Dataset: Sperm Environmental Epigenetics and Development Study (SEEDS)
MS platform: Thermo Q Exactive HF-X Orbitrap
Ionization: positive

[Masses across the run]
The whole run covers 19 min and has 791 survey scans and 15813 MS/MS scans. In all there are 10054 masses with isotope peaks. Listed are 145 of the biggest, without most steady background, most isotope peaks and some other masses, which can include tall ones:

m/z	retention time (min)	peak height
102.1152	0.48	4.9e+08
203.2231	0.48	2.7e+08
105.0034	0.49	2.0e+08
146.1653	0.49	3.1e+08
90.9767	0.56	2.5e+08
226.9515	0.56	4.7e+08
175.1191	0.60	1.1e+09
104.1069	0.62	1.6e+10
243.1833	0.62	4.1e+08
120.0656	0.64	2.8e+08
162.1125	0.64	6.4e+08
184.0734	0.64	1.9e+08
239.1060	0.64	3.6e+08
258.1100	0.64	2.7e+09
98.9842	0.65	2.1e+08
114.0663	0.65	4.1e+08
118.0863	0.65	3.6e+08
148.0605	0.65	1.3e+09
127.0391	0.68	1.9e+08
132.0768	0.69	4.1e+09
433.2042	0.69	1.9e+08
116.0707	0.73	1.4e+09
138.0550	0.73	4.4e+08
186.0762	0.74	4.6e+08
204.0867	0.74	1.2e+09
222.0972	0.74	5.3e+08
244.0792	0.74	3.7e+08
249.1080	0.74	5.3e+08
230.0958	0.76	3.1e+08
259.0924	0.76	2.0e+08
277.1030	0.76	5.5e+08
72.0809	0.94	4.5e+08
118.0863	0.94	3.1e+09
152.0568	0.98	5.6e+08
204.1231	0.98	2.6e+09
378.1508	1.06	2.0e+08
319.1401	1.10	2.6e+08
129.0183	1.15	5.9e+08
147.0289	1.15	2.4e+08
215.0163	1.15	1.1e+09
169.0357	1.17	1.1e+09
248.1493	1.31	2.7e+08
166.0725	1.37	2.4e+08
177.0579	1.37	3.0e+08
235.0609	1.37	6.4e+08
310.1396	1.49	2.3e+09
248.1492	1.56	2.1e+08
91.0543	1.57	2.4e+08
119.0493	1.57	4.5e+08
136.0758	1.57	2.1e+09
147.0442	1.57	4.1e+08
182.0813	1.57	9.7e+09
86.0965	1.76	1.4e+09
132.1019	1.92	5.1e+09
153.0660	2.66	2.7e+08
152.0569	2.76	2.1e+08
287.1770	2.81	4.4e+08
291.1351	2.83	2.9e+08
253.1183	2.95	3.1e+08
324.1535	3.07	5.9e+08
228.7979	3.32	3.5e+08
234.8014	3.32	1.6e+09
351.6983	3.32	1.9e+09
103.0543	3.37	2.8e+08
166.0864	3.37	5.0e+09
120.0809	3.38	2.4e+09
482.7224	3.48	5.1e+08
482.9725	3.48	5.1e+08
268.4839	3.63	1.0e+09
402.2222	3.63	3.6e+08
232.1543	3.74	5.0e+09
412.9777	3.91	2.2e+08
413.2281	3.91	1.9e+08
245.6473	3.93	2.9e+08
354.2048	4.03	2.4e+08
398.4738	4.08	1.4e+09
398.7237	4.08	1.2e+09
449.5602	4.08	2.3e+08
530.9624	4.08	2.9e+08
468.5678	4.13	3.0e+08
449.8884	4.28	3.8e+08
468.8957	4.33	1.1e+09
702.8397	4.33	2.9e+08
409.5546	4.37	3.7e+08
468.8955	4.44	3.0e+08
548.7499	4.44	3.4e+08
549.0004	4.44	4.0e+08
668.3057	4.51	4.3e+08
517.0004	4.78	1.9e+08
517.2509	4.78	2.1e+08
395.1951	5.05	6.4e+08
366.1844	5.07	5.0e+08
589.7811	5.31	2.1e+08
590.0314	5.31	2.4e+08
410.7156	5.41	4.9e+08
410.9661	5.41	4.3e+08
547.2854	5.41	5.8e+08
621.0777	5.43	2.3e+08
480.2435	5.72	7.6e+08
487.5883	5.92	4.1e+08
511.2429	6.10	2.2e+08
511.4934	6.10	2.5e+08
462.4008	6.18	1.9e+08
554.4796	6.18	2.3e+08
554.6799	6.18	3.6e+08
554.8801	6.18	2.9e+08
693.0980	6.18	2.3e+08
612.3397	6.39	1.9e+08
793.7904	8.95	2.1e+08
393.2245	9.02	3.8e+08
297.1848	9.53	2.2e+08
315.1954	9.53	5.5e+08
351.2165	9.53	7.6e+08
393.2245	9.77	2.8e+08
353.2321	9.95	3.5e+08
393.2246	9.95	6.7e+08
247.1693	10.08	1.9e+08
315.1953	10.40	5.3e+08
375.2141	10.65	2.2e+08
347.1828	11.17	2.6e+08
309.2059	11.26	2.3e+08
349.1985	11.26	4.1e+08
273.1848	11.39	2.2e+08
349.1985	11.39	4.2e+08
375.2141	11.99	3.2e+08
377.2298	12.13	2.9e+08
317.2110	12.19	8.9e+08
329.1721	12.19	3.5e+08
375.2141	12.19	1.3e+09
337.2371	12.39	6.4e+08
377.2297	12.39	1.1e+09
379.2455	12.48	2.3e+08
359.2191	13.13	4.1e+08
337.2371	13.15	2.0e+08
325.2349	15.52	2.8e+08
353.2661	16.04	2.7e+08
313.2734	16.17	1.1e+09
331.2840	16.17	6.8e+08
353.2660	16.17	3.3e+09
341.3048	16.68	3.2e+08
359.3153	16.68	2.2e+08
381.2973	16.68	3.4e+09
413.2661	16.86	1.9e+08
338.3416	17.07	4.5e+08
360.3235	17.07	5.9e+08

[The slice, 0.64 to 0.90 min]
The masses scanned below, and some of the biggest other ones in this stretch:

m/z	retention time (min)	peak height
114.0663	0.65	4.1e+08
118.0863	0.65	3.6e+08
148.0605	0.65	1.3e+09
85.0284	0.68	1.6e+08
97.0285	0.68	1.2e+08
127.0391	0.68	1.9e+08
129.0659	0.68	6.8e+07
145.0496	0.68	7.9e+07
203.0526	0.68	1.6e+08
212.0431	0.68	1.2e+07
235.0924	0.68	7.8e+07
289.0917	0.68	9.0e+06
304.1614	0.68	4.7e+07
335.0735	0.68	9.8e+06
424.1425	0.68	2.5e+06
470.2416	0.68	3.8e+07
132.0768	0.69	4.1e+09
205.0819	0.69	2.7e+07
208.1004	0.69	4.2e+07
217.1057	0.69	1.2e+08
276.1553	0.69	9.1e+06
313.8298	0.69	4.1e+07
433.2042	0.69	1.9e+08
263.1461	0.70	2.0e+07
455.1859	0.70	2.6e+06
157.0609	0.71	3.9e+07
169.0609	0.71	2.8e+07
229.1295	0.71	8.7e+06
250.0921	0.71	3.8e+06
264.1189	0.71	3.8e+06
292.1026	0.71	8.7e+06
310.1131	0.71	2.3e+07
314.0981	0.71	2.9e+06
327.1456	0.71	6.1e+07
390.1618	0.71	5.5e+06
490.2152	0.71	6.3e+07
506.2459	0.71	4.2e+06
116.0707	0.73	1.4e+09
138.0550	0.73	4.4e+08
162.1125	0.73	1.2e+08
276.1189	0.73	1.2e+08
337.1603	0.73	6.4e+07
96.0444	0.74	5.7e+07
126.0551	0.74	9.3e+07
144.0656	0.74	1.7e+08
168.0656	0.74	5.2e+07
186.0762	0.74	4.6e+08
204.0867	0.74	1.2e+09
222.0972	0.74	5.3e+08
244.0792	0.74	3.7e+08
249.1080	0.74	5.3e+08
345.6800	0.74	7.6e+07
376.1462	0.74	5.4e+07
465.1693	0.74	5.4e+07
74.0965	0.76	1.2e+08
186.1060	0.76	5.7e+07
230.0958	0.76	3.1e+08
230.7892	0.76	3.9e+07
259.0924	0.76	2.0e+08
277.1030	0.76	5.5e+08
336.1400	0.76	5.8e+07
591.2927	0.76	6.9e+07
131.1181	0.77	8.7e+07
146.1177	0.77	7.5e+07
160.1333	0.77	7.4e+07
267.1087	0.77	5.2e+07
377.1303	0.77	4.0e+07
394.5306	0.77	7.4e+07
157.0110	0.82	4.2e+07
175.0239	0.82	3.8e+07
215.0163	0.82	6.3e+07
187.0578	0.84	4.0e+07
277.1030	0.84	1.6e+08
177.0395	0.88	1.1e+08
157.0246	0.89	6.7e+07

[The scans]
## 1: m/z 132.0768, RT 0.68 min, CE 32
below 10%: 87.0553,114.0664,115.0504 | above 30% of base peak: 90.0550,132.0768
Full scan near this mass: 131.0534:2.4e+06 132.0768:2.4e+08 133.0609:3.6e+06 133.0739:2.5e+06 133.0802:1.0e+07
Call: Likely Creatine, CN(CC(=O)O)C(=N)N (C4H9N3O2, [M+H]+). Class: Carboxylic acids and derivatives.
Fragment ions:
- 132.0768: C4H10N3O2+ (precursor)
- 90.0550: C3H8NO2+ (CH2N2 lost)
Ranked candidates for C4H9N3O2 [M+H]+:
- 0.86 Creatine, CN(CC(=O)O)C(=N)N
- 0.14 not listed

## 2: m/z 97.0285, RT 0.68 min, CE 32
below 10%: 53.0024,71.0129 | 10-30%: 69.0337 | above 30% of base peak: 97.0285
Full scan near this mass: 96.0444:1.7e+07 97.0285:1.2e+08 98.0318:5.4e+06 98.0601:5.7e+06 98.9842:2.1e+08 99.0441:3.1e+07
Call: Likely formula C5H4O2 ([M+H]+, ion C5H5O2+).
Fragment ions:
- 97.0285: C5H5O2+ (precursor)
- 71.0129: C3H3O2+ (C2H2 lost)
- 69.0337: C4H5O+ (CO lost)
- 53.0024: C3HO+ (C2H4O lost)
Ranked candidates for C5H4O2 [M+H]+:
- 0.27 4-Pyrone, O=c1ccocc1
- 0.05 2,5-dioxabicyclo[4.1.0]hepta-1(6),3-diene, C1=COC2=C(C2)O1
- 0.68 not listed

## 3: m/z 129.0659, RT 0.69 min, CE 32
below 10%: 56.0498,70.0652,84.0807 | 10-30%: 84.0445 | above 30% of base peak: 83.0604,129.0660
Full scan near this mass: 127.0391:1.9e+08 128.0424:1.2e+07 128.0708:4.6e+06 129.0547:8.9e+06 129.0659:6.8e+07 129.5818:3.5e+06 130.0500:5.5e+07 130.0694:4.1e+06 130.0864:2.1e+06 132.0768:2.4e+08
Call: Ion formula C5H9N2O2+; adduct and structure open. Class: Carboxylic acids and derivatives.
Fragment ions:
- 129.0660: C5H9N2O2+ (precursor)
- 84.0445: C4H6NO+ (CH3NO lost)
- 83.0604: C4H7N2+ (CH2O2 lost)

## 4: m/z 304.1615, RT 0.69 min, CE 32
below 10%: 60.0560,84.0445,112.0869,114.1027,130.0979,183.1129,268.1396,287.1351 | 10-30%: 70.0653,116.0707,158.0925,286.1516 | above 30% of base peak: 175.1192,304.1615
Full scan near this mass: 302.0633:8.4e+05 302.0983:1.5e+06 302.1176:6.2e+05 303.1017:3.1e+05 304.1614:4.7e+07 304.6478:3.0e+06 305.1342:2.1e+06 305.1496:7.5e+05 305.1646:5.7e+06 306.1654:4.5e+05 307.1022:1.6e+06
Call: Ion formula C11H22N5O5+; adduct and structure open. Class: Carboxylic acids and derivatives.
Fragment ions:
- 304.1615: C11H22N5O5+ (precursor)
- 287.1351: C11H19N4O5+ (NH3 lost)
- 286.1516: C11H20N5O4+ (H2O lost)
- 183.1129: C9H15N2O2+
- 175.1192: C6H15N4O2+
- 158.0925: C6H12N3O2+
- 130.0979: C5H12N3O+
- 116.0707: C5H10NO2+
- 114.1027: C5H12N3+
- 112.0869: C5H10N3+
- 84.0445: C4H6NO+
- 70.0653: C4H8N+

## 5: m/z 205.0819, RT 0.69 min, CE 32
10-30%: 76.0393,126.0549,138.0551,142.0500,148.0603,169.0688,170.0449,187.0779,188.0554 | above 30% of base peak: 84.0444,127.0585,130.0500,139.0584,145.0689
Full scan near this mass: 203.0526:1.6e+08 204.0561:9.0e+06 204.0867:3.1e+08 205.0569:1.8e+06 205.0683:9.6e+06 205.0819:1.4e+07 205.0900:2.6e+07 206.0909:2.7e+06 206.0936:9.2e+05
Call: Likely formula C7H12N2O5 ([M+H]+, ion C7H13N2O5+). Class: Carboxylic acids and derivatives. The spectrum may be mixed.
Fragment ions:
- 188.0554: C7H10NO5+ (NH3 lost)
- 170.0449: C7H8NO4+ (H2O + NH3 lost)
- 148.0603: C5H10NO4+ (C2H3NO lost)
- 142.0500: C6H8NO3+ (CH5NO2 lost)
- 130.0500: C5H8NO3+ (C2H5NO2 lost)
- 126.0549: C6H8NO2+ (CH5NO3 lost)
- 84.0444: C4H6NO+
- 76.0393: C2H6NO2+
Ranked candidates for C7H12N2O5 [M+H]+:
- 0.23 Glutamylglycine, NC(CCC(=O)NCC(=O)O)C(=O)O
- 0.09 glycyl-glutamate, NCC(=O)NC(CCC(=O)O)C(=O)O
- 0.68 not listed

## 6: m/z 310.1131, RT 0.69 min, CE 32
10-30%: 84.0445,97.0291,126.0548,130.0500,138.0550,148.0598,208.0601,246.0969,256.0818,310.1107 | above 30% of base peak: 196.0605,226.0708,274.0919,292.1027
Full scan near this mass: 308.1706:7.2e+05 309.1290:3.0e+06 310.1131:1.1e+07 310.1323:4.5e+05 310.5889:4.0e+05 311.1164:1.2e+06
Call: Likely formula C11H19NO9 ([M+H]+, ion C11H20NO9+).
Fragment ions:
- 310.1107: C11H20NO9+ (precursor)
- 292.1027: C11H18NO8+ (H2O lost)
- 274.0919: C11H16NO7+ (2 H2O lost)
- 256.0818: C11H14NO6+ (3 H2O lost)
- 246.0969: C10H16NO6+ (CH2O2 + H2O lost)
- 226.0708: C10H12NO5+
- 208.0601: C10H10NO4+
- 196.0605: C9H10NO4+
- 148.0598: C5H10NO4+
- 138.0550: C7H8NO2+
- 130.0500: C5H8NO3+
- 126.0548: C6H8NO2+
- 97.0291: C5H5O2+
- 84.0445: C4H6NO+
Ranked candidates for C11H19NO9 [M+H]+:
- 0.09 O=CC(NC(CCC(=O)O)C(=O)O)C(O)C(O)C(O)CO
- 0.05 4-amino-6,8,9,10,11-pentahydroxy-5,7-dioxoundecanoic acid, NC(CCC(=O)O)C(=O)C(O)C(=O)C(O)C(O)C(O)CO
- 0.86 not listed

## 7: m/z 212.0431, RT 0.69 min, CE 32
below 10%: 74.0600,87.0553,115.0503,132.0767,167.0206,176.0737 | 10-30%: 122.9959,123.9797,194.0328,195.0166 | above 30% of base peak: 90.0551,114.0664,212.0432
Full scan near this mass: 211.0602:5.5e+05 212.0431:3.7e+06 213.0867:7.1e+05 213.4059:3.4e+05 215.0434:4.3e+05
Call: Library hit: Phosphocreatine; C4H10N3O5P; [M+H]+; CN(CC(=O)O)C(=N)NP(=O)(O)O.
Fragment ions:
- 212.0432: C4H11N3O5P+ (precursor)
- 195.0166: C4H8N2O5P+ (NH3 lost)
- 194.0328: C4H9N3O4P+ (H2O lost)
- 132.0767: C4H10N3O2+ (piece *NC(=N)N(C)CC(=O)O)
- 123.9797: CH3NO4P+ (C3H8N2O lost)
- 115.0503: C4H7N2O2+ (piece *C(=N)N(C)CC(=O)O)
- 114.0664: C4H8N3O+ (H3PO4 lost)
- 90.0551: C3H8NO2+
- 87.0553: C3H7N2O+

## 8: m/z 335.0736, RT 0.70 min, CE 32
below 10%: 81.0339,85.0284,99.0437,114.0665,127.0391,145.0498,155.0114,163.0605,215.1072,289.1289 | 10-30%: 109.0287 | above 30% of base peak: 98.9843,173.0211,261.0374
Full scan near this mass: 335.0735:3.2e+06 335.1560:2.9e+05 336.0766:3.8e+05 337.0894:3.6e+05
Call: Likely formula C9H19O11P ([M+H]+, ion C9H20O11P+). Class: Glycerophospholipids.
Fragment ions:
- 261.0374: C6H14O9P+ (C3H6O2 lost)
- 173.0211: C3H10O6P+
- 163.0605: C6H11O5+
- 127.0391: C6H7O3+
- 109.0287: C6H5O2+
- 98.9843: H4O4P+
- 81.0339: C5H5O+
Ranked candidates for C9H19O11P [M+H]+:
- 0.39 Glycerylphosphoinositol, O=P(O)(OCC(O)CO)OC1C(O)C(O)C(O)C(O)C1O
- 0.04 O=P(O)(OCC(O)CO)OC1OC(CO)C(O)C(O)C1O
- 0.03 O=P(O)(OC(CO)CO)OC1C(O)C(O)C(O)C(O)C1O (in silico)
- 0.54 not listed

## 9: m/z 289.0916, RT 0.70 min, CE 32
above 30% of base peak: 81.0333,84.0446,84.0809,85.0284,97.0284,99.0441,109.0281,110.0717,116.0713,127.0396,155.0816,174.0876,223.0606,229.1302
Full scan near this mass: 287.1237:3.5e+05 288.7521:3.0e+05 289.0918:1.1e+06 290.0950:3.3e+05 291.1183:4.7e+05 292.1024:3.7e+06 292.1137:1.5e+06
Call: Precursor loses C6H10O5 to 127.0396, C6H12O6 to 109.0281. Low-mass fragments fit 174.0876 C6H12N3O3+, 155.0816 C7H11N2O2+, 127.0396 C6H7O3+, 116.0713 C5H10NO2+, 110.0717 C5H8N3+, 109.0281 C6H5O2+, 99.0441 C5H7O2+, 97.0284 C5H5O2+, 85.0284 C4H5O2+, 84.0809 C5H10N+, 84.0446 C4H6NO+, 81.0333 C5H5O+. Commonly read as 110.0717 (histidine immonium), 84.0809 (lysine or pipecolate immonium), 84.0446 (glutamate or glutamine fragment), though other structures fit.

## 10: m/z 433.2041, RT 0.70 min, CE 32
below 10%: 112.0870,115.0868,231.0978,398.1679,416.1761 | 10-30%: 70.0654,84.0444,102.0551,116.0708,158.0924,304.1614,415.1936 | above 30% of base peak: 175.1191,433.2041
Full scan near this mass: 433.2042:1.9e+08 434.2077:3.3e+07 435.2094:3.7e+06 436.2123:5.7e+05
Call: Likely formula C16H28N6O8 ([M+H]+, ion C16H29N6O8+).
Fragment ions:
- 433.2041: C16H29N6O8+ (precursor)
- 415.1936: C16H27N6O7+ (H2O lost)
- 398.1679: C16H24N5O7+ (H2O + NH3 lost)
- 304.1614: C11H22N5O5+
- 231.0978: C9H15N2O5+
- 175.1191: C6H15N4O2+
- 158.0924: C6H12N3O2+
- 116.0708: C5H10NO2+
- 115.0868: C5H11N2O+
- 112.0870: C5H10N3+
- 102.0551: C4H8NO2+
- 84.0444: C4H6NO+
- 70.0654: C4H8N+
Ranked candidates for C16H28N6O8 [M+H]+:
- 0.43 glutamylglutamylarginine, NC(N)=NCCCC(NC(=O)C(CCC(=O)O)NC(=O)C(N)CCC(=O)O)C(=O)O
- 0.57 not listed

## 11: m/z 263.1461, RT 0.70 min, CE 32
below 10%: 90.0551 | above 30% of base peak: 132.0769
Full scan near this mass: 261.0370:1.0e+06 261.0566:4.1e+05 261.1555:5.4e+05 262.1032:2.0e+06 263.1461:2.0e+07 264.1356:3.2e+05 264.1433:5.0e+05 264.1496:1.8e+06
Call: Ion formula C8H19N6O4+; adduct and structure open. Class: Carboxylic acids and derivatives.
Fragment ions:
- 132.0769: C4H10N3O2+
- 90.0551: C3H8NO2+

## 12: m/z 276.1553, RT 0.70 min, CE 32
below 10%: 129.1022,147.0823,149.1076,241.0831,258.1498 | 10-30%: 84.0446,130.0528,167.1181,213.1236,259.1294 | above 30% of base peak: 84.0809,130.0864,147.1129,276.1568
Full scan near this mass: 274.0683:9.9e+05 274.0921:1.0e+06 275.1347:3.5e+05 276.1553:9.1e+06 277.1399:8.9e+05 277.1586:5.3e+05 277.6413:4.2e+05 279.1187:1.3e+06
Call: [M+H]+ of C11H21N3O5; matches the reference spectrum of NC(CCCCNC(=O)CCC(N)C(=O)O)C(=O)O.
Fragment ions:
- 276.1568: C11H22N3O5+ (precursor)
- 259.1294: C11H19N2O5+ (NH3 lost)
- 213.1236: C10H17N2O3+ (CH5NO2 lost)
- 167.1181: C9H15N2O+
- 149.1076: C9H13N2+
- 147.1129: C6H15N2O2+ (piece *NCCCCC(N)C(=O)O)
- 130.0864: C6H12NO2+ (piece *CCCCC(N)C(=O)O)
- 130.0528: C8H6N2+•
- 129.1022: C6H13N2O+
- 84.0809: C5H10N+
- 84.0446: C4H6NO+

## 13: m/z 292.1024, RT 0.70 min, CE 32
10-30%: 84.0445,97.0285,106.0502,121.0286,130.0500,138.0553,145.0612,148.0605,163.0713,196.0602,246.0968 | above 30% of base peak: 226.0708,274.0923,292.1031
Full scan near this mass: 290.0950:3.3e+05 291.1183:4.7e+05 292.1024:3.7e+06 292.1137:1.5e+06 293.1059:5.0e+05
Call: Appears at about the same time as scan 6, and the two masses fit one molecule, C11H19NO9, as [M+H]+ there and [M+H-H2O]+ here. The ion is then C11H18NO8+.
Fragment ions:
- 292.1031: C11H18NO8+ (precursor)
- 274.0923: C11H16NO7+ (H2O lost)
- 246.0968: C10H16NO6+ (CH2O2 lost)
- 226.0708: C10H12NO5+
- 196.0602: C9H10NO4+
- 148.0605: C5H10NO4+
- 138.0553: C7H8NO2+
- 130.0500: C5H8NO3+
- 121.0286: C7H5O2+
- 106.0502: C3H8NO3+
- 97.0285: C5H5O2+
- 84.0445: C4H6NO+

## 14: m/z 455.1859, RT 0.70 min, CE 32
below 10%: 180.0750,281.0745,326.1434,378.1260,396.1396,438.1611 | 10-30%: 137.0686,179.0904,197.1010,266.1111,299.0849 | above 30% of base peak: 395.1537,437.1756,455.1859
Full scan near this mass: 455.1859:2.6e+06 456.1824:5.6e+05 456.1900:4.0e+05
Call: [M+Na]+ of C16H28N6O8; a weak lead is glutamylglutamylarginine, NC(N)=NCCCC(NC(=O)C(CCC(=O)O)NC(=O)C(N)CCC(=O)O)C(=O)O or something close to it.
Fragment ions:
- 455.1859: C16H28N6NaO8+ (precursor)
- 438.1611: C16H25N5NaO8+ (NH3 lost)
- 437.1756: C16H26N6NaO7+ (H2O lost)
- 395.1537: C15H24N4NaO7+ (CH4N2O lost)
- 326.1434: C11H21N5NaO5+
- 299.0849: C10H16N2NaO7+
- 281.0745: C10H14N2NaO6+
- 266.1111: C10H17N3NaO4+
- 197.1010: C6H14N4NaO2+
- 180.0750: C6H11N3NaO2+
- 179.0904: C6H12N4NaO+
- 137.0686: C5H10N2NaO+
Ranked candidates for C16H28N6O8 [M+Na]+:
- 0.13 glutamylglutamylarginine, NC(N)=NCCCC(NC(=O)C(CCC(=O)O)NC(=O)C(N)CCC(=O)O)C(=O)O
- 0.87 not listed

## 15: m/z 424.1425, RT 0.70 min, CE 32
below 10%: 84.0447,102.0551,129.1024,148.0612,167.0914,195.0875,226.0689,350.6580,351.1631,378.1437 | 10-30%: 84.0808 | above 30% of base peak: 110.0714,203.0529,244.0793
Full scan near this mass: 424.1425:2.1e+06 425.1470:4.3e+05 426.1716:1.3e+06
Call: Precursor loses C6H12O6 to 244.0793. Low-mass fragments fit 129.1024 C6H13N2O+, 110.0714 C5H8N3+, 84.0808 C5H10N+, 84.0447 C4H6NO+. Commonly read as 110.0714 (histidine immonium), though other structures fit.

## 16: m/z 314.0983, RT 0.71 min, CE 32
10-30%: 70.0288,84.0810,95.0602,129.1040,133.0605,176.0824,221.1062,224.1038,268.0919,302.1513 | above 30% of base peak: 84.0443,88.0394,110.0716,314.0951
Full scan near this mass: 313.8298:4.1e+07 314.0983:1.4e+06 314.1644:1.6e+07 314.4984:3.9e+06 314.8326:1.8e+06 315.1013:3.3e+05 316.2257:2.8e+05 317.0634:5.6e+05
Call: Low-mass fragments fit 110.0716 C5H8N3+, 95.0602 C5H7N2+, 88.0394 C3H6NO2+, 84.0810 C5H10N+, 84.0443 C4H6NO+, 70.0288 C3H4NO+. Commonly read as 110.0716 (histidine immonium), 84.0810 (lysine or pipecolate immonium), 84.0443 (glutamate or glutamine fragment), though other structures fit. The spectrum may be mixed.

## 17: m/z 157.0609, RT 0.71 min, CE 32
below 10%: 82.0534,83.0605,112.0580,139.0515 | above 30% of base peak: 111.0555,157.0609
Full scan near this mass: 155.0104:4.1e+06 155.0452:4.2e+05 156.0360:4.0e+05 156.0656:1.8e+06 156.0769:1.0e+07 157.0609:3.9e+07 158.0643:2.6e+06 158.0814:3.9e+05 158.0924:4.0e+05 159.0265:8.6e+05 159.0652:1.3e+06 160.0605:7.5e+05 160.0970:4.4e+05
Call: Likely O=C(O)C(O)Cc1c[nH]cn1 (C6H8N2O3, [M+H]+). Class: Azoles.
Fragment ions:
- 157.0609: C6H9N2O3+ (precursor)
- 111.0555: C5H7N2O+ (CH2O2 lost)
- 83.0605: C4H7N2+ (piece *Cc1c[nH]cn1)
Ranked candidates for C6H8N2O3 [M+H]+:
- 0.79 O=C(O)C(O)Cc1c[nH]cn1
- 0.21 not listed

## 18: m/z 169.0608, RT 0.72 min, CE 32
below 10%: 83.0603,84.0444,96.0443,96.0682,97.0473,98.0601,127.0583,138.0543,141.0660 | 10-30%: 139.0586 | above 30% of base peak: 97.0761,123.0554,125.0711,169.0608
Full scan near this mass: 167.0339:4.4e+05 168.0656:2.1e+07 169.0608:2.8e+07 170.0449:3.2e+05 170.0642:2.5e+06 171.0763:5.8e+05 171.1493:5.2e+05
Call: Likely formula C7H8N2O3 ([M+H]+, ion C7H9N2O3+).
Fragment ions:
- 169.0608: C7H9N2O3+ (precursor)
- 125.0711: C6H9N2O+ (CO2 lost)
- 123.0554: C6H7N2O+ (CH2O2 lost)
- 97.0761: C5H9N2+ (C2O3 lost)
- 84.0444: C4H6NO+ (C3H3NO2 lost)
Ranked candidates for C7H8N2O3 [M+H]+:
- 0.31 3-(1-methylimidazol-4-yl)-2-oxopropanoic acid, Cn1cnc(CC(=O)C(=O)O)c1
- 0.69 not listed

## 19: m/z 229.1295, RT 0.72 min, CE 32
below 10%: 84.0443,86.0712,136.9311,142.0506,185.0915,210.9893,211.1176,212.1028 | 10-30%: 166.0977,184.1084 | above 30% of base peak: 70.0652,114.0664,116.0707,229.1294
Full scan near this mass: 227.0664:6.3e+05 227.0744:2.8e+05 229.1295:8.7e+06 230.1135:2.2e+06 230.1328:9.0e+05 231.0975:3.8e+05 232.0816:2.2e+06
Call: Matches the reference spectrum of N(delta)-(5-Methyl-4-oxo-2-imidazolin-2-yl)ornithine. Formula C9H16N4O3, ion [M+H]+, structure CC1N=C(NCCCC(N)C(=O)O)NC1=O. The spectrum does not separate it from Cc1[nH]c(NCCCC(N)C(=O)O)nc1O.
Fragment ions:
- 229.1294: C9H17N4O3+ (precursor)
- 212.1028: C9H14N3O3+ (NH3 lost)
- 184.1084: C8H14N3O2+ (CH3NO lost)
- 166.0977: C8H12N3O+ (CH5NO2 lost)
- 116.0707: C5H10NO2+
- 114.0664: C4H8N3O+
- 86.0712: C3H8N3+
- 70.0652: C4H8N+

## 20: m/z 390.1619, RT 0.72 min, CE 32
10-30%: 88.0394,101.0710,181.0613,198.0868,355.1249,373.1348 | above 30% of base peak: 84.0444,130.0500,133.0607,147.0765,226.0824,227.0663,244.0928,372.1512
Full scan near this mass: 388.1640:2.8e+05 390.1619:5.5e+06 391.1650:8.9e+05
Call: [M+H]+ of C14H23N5O8; a weak lead is Asp-Gln-Gln, NC(=O)CCC(NC(=O)C(CCC(N)=O)NC(=O)C(N)CC(=O)O)C(=O)O or something close to it.
Fragment ions:
- 373.1348: C14H21N4O8+ (NH3 lost)
- 372.1512: C14H22N5O7+ (H2O lost)
- 355.1249: C14H19N4O7+ (H2O + NH3 lost)
- 244.0928: C9H14N3O5+
- 227.0663: C9H11N2O5+
- 226.0824: C9H12N3O4+
- 198.0868: C8H12N3O3+
- 181.0613: C8H9N2O3+
- 147.0765: C5H11N2O3+
- 133.0607: C4H9N2O3+
- 130.0500: C5H8NO3+
- 101.0710: C4H9N2O+
- 88.0394: C3H6NO2+
- 84.0444: C4H6NO+

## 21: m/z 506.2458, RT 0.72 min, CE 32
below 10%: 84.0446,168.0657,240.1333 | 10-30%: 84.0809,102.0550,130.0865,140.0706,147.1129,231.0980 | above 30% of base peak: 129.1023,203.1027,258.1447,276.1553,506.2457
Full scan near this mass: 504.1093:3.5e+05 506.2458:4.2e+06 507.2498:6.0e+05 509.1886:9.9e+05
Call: Likely formula C20H35N5O10 ([M+H]+, ion C20H36N5O10+). Class: Polypeptides.
Fragment ions:
- 506.2457: C20H36N5O10+ (precursor)
- 276.1553: C11H22N3O5+
- 258.1447: C11H20N3O4+
- 231.0980: C9H15N2O5+
- 203.1027: C8H15N2O4+
- 168.0657: C8H10NO3+
- 147.1129: C6H15N2O2+
- 140.0706: C7H10NO2+
- 130.0865: C6H12NO2+
- 129.1023: C6H13N2O+
- 102.0550: C4H8NO2+
- 84.0809: C5H10N+
- 84.0446: C4H6NO+
Ranked candidates for C20H35N5O10 [M+H]+:
- 0.12 CC(O)C(N)C(=O)NC(CCC(=O)O)C(=O)NC(CCC(=O)O)C(=O)NC(CCCCN)C(=O)O (in silico)
- 0.88 not listed

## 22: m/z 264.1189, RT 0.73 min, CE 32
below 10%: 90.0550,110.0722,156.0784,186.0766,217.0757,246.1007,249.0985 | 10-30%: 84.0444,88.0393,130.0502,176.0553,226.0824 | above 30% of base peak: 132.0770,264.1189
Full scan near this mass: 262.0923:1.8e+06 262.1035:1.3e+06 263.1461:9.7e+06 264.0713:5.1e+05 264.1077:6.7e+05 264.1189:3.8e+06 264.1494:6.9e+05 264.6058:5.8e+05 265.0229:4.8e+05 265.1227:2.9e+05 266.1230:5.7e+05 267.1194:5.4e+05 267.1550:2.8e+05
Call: Ion formula probably C9H18N3O6+.
Fragment ions:
- 264.1189: C9H18N3O6+ (precursor)
- 186.0766: C8H12NO4+ (CH6N2O2 lost)
- 176.0553: C6H10NO5+ (C3H8N2O lost)
- 132.0770: C4H10N3O2+
- 130.0502: C5H8NO3+
- 110.0722: C5H8N3+
- 90.0550: C3H8NO2+
- 88.0393: C3H6NO2+
- 84.0444: C4H6NO+

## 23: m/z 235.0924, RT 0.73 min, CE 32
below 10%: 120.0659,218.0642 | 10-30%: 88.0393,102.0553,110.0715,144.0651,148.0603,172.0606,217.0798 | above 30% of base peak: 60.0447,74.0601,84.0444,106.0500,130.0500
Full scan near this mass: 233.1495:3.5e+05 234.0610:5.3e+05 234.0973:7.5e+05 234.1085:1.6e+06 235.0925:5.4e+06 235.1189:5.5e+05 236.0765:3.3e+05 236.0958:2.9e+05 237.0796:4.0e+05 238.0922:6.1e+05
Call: [M+H]+ of C8H14N2O6; a weak lead is H-glu-ser-oh, NC(CCC(=O)O)C(=O)NC(CO)C(=O)O or something close to it. Class: Carboxylic acids and derivatives.
Fragment ions:
- 172.0606: C7H10NO4+ (CH5NO2 lost)
- 148.0603: C5H10NO4+ (C3H5NO2 lost)
- 144.0651: C6H10NO3+ (C2H5NO3 lost)
- 130.0500: C5H8NO3+
- 120.0659: C4H10NO3+
- 106.0500: C3H8NO3+
- 102.0553: C4H8NO2+
- 88.0393: C3H6NO2+
- 84.0444: C4H6NO+
- 74.0601: C3H8NO+
- 60.0447: C2H6NO+

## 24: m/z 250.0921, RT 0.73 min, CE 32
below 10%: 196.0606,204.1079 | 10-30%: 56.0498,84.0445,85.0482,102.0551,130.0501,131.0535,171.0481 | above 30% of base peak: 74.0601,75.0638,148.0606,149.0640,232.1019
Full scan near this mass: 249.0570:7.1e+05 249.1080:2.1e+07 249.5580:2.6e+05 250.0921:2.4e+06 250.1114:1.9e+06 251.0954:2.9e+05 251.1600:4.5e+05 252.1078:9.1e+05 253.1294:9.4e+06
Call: Ion formula probably C9H16NO7+.
Fragment ions:
- 196.0606: C9H10NO4+ (3 H2O lost)
- 148.0606: C5H10NO4+
- 130.0501: C5H8NO3+
- 102.0551: C4H8NO2+
- 84.0445: C4H6NO+
- 74.0601: C3H8NO+
- 56.0498: C3H6N+

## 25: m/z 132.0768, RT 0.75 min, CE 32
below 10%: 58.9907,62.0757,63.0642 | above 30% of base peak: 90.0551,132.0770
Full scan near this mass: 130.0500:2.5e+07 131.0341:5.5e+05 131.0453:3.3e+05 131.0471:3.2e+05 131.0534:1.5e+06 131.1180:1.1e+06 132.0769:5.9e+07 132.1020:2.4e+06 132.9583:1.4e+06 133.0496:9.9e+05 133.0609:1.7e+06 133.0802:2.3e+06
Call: Likely formula C4H9N3O2 ([M+H]+, ion C4H10N3O2+). Class: Carboxylic acids and derivatives.
Fragment ions:
- 132.0770: C4H10N3O2+ (precursor)
- 90.0551: C3H8NO2+ (CH2N2 lost)
Ranked candidates for C4H9N3O2 [M+H]+:
- 0.36 Creatine, CN(CC(=O)O)C(=N)N
- 0.04 2-carbamimidamidopropanoic acid, CC(NC(=N)N)C(=O)O
- 0.60 not listed

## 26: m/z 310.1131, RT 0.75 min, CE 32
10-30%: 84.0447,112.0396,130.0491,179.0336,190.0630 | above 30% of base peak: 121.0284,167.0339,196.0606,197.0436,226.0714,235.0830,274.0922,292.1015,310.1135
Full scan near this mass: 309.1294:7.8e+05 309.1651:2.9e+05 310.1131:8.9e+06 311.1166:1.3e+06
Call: Likely formula C11H19NO9 ([M+H]+, ion C11H20NO9+).
Fragment ions:
- 310.1135: C11H20NO9+ (precursor)
- 274.0922: C11H16NO7+ (2 H2O lost)
- 226.0714: C10H12NO5+
- 196.0606: C9H10NO4+
- 179.0336: C9H7O4+
- 167.0339: C8H7O4+
- 130.0491: C5H8NO3+
- 121.0284: C7H5O2+
- 112.0396: C5H6NO2+
- 84.0447: C4H6NO+
Ranked candidates for C11H19NO9 [M+H]+:
- 0.08 O=CC(NC(CCC(=O)O)C(=O)O)C(O)C(O)C(O)CO
- 0.05 4-amino-6,8,9,10,11-pentahydroxy-5,7-dioxoundecanoic acid, NC(CCC(=O)O)C(=O)C(O)C(=O)C(O)C(O)C(O)CO
- 0.87 not listed

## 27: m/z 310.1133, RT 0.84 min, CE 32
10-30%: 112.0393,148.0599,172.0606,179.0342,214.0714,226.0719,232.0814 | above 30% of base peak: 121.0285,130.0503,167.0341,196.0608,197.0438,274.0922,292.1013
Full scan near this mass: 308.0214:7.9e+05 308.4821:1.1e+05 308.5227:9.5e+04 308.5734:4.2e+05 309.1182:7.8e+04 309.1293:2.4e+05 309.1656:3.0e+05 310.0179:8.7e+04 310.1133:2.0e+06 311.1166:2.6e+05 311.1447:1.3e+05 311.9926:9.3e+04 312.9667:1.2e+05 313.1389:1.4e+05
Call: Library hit: N-acetylneuraminate; C11H19NO9; [M+H]+; CC(O)=NC1C(O)CC(O)(C(=O)O)OC1C(O)C(O)CO. Ambiguous: Aceneuramic acid (CC(=O)NC(C(O)CC(=O)C(=O)O)C(O)C(O)C(O)CO) fits too.
Fragment ions:
- 274.0922: C11H16NO7+ (2 H2O lost)
- 232.0814: C9H14NO6+ (C2H6O3 lost)
- 226.0719: C10H12NO5+
- 214.0714: C9H12NO5+
- 197.0438: C9H9O5+
- 196.0608: C9H10NO4+
- 179.0342: C9H7O4+
- 172.0606: C7H10NO4+
- 167.0341: C8H7O4+
- 130.0503: C5H8NO3+
- 121.0285: C7H5O2+
- 112.0393: C5H6NO2+

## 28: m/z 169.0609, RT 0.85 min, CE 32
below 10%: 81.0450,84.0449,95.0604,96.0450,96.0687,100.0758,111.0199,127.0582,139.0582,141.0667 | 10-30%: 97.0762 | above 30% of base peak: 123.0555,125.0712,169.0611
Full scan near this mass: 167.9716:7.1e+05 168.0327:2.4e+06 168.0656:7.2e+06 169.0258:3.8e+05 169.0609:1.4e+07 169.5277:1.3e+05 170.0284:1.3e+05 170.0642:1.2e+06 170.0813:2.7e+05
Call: Ion formula C7H9N2O3+; adduct and structure open.
Fragment ions:
- 169.0611: C7H9N2O3+ (precursor)
- 125.0712: C6H9N2O+ (CO2 lost)
- 123.0555: C6H7N2O+ (CH2O2 lost)
- 97.0762: C5H9N2+ (C2O3 lost)

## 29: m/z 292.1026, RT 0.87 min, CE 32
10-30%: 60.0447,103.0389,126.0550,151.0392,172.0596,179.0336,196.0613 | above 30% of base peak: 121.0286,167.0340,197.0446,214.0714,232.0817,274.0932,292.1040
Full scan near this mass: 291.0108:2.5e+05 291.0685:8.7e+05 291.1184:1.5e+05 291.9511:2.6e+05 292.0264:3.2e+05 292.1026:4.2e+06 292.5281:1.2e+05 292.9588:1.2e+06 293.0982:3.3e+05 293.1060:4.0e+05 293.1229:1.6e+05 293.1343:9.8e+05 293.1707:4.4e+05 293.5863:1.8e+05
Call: Comes out with scan 27, and the two masses fit one molecule, C11H19NO9, as [M+H]+ there and [M+H-H2O]+ here. The ion is then C11H18NO8+.
Fragment ions:
- 292.1040: C11H18NO8+ (precursor)
- 274.0932: C11H16NO7+ (H2O lost)
- 232.0817: C9H14NO6+ (C2H4O2 lost)
- 214.0714: C9H12NO5+ (C2H6O3 lost)
- 197.0446: C9H9O5+
- 196.0613: C9H10NO4+
- 179.0336: C9H7O4+
- 167.0340: C8H7O4+
- 151.0392: C8H7O3+
- 126.0550: C6H8NO2+
- 121.0286: C7H5O2+
- 103.0389: C4H7O3+
- 60.0447: C2H6NO+

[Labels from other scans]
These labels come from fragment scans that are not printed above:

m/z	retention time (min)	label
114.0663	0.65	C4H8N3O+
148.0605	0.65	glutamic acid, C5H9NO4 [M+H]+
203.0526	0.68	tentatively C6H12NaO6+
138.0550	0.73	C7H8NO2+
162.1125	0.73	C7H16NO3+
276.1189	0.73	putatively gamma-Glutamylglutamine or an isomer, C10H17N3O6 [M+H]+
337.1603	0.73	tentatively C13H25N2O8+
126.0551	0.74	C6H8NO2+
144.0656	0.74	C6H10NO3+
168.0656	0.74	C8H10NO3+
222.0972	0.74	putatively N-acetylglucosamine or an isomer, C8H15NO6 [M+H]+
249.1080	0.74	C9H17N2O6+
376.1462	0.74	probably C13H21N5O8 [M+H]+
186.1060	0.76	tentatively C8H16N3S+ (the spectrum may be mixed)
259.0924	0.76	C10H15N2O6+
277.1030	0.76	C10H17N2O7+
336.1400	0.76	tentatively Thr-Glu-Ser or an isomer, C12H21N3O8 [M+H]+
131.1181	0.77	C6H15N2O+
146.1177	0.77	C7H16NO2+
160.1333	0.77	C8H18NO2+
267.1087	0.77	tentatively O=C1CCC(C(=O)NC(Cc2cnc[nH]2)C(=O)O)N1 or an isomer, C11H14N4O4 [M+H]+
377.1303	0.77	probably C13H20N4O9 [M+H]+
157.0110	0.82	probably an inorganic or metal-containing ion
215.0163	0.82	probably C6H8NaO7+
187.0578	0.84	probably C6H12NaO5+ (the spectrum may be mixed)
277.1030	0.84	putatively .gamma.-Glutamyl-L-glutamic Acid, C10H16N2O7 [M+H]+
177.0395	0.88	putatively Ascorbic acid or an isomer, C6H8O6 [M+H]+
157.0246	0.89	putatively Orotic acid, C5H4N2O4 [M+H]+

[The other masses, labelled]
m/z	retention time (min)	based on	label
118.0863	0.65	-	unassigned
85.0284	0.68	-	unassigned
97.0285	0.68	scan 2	probably C5H4O2 [M+H]+
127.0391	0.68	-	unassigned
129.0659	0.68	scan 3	C5H9N2O2+
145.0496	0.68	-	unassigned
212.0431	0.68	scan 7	putatively Phosphocreatine, C4H10N3O5P [M+H]+
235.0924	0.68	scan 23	tentatively H-glu-ser-oh or an isomer, C8H14N2O6 [M+H]+
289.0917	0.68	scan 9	unassigned
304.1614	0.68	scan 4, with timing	C11H22N5O5+, probably an in-source fragment of the molecule that gives 433.2042 (C16H28N6O8)
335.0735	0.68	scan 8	probably C9H19O11P [M+H]+
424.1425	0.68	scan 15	unassigned
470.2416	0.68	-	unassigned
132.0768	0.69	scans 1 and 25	likely Creatine, C4H9N3O2 [M+H]+
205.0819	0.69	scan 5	probably C7H12N2O5 [M+H]+ (the spectrum may be mixed)
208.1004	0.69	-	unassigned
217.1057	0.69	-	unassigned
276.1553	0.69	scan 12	putatively NC(CCCCNC(=O)CCC(N)C(=O)O)C(=O)O, C11H21N3O5 [M+H]+
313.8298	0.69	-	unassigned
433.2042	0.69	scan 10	probably C16H28N6O8 [M+H]+
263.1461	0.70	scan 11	C8H19N6O4+
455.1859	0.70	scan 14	tentatively glutamylglutamylarginine or an isomer, C16H28N6O8 [M+Na]+
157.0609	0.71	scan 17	likely O=C(O)C(O)Cc1c[nH]cn1, C6H8N2O3 [M+H]+
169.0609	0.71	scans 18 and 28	probably C7H8N2O3 [M+H]+
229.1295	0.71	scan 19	putatively N(delta)-(5-Methyl-4-oxo-2-imidazolin-2-yl)ornithine or an isomer, C9H16N4O3 [M+H]+
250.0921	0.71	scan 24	tentatively C9H16NO7+
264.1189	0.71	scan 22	tentatively C9H18N3O6+
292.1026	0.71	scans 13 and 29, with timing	probably [M+H-H2O]+ of the molecule that gives 310.1131 (putatively N-acetylneuraminate or an isomer)
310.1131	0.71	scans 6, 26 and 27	putatively N-acetylneuraminate or an isomer, C11H19NO9 [M+H]+
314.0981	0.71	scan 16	unassigned
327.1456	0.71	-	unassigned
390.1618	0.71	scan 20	tentatively Asp-Gln-Gln or an isomer, C14H23N5O8 [M+H]+
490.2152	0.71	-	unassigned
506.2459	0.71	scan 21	probably C20H35N5O10 [M+H]+
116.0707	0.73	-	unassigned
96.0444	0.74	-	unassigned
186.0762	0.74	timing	probably [M+H-2H2O]+ of the molecule that gives 222.0972 (putatively N-acetylglucosamine or an isomer)
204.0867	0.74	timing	probably [M+H-H2O]+ of the molecule that gives 222.0972 (putatively N-acetylglucosamine or an isomer)
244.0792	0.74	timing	probably [M+Na]+ of the molecule that gives 222.0972 (putatively N-acetylglucosamine or an isomer)
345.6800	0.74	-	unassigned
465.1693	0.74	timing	probably [2M+Na]+ of the molecule that gives 222.0972 (putatively N-acetylglucosamine or an isomer)
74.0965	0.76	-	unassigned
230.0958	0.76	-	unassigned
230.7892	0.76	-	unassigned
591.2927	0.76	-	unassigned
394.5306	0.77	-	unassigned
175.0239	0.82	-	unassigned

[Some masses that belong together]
- At 0.69 min, 2 masses probably come from one molecule, C16H28N6O8: 433.2042 [M+H]+ and 304.1614 fragment.
- At 0.71 min, 2 masses probably come from one molecule, putatively N-acetylneuraminate or an isomer (C11H19NO9): 310.1131 [M+H]+ and 292.1026 [M+H-H2O]+.
- At 0.74 min, 5 masses probably come from one molecule, putatively N-acetylglucosamine or an isomer (C8H15NO6): 222.0972 [M+H]+, 244.0792 [M+Na]+, 204.0867 [M+H-H2O]+, 186.0762 [M+H-2H2O]+ and 465.1693 [2M+Na]+.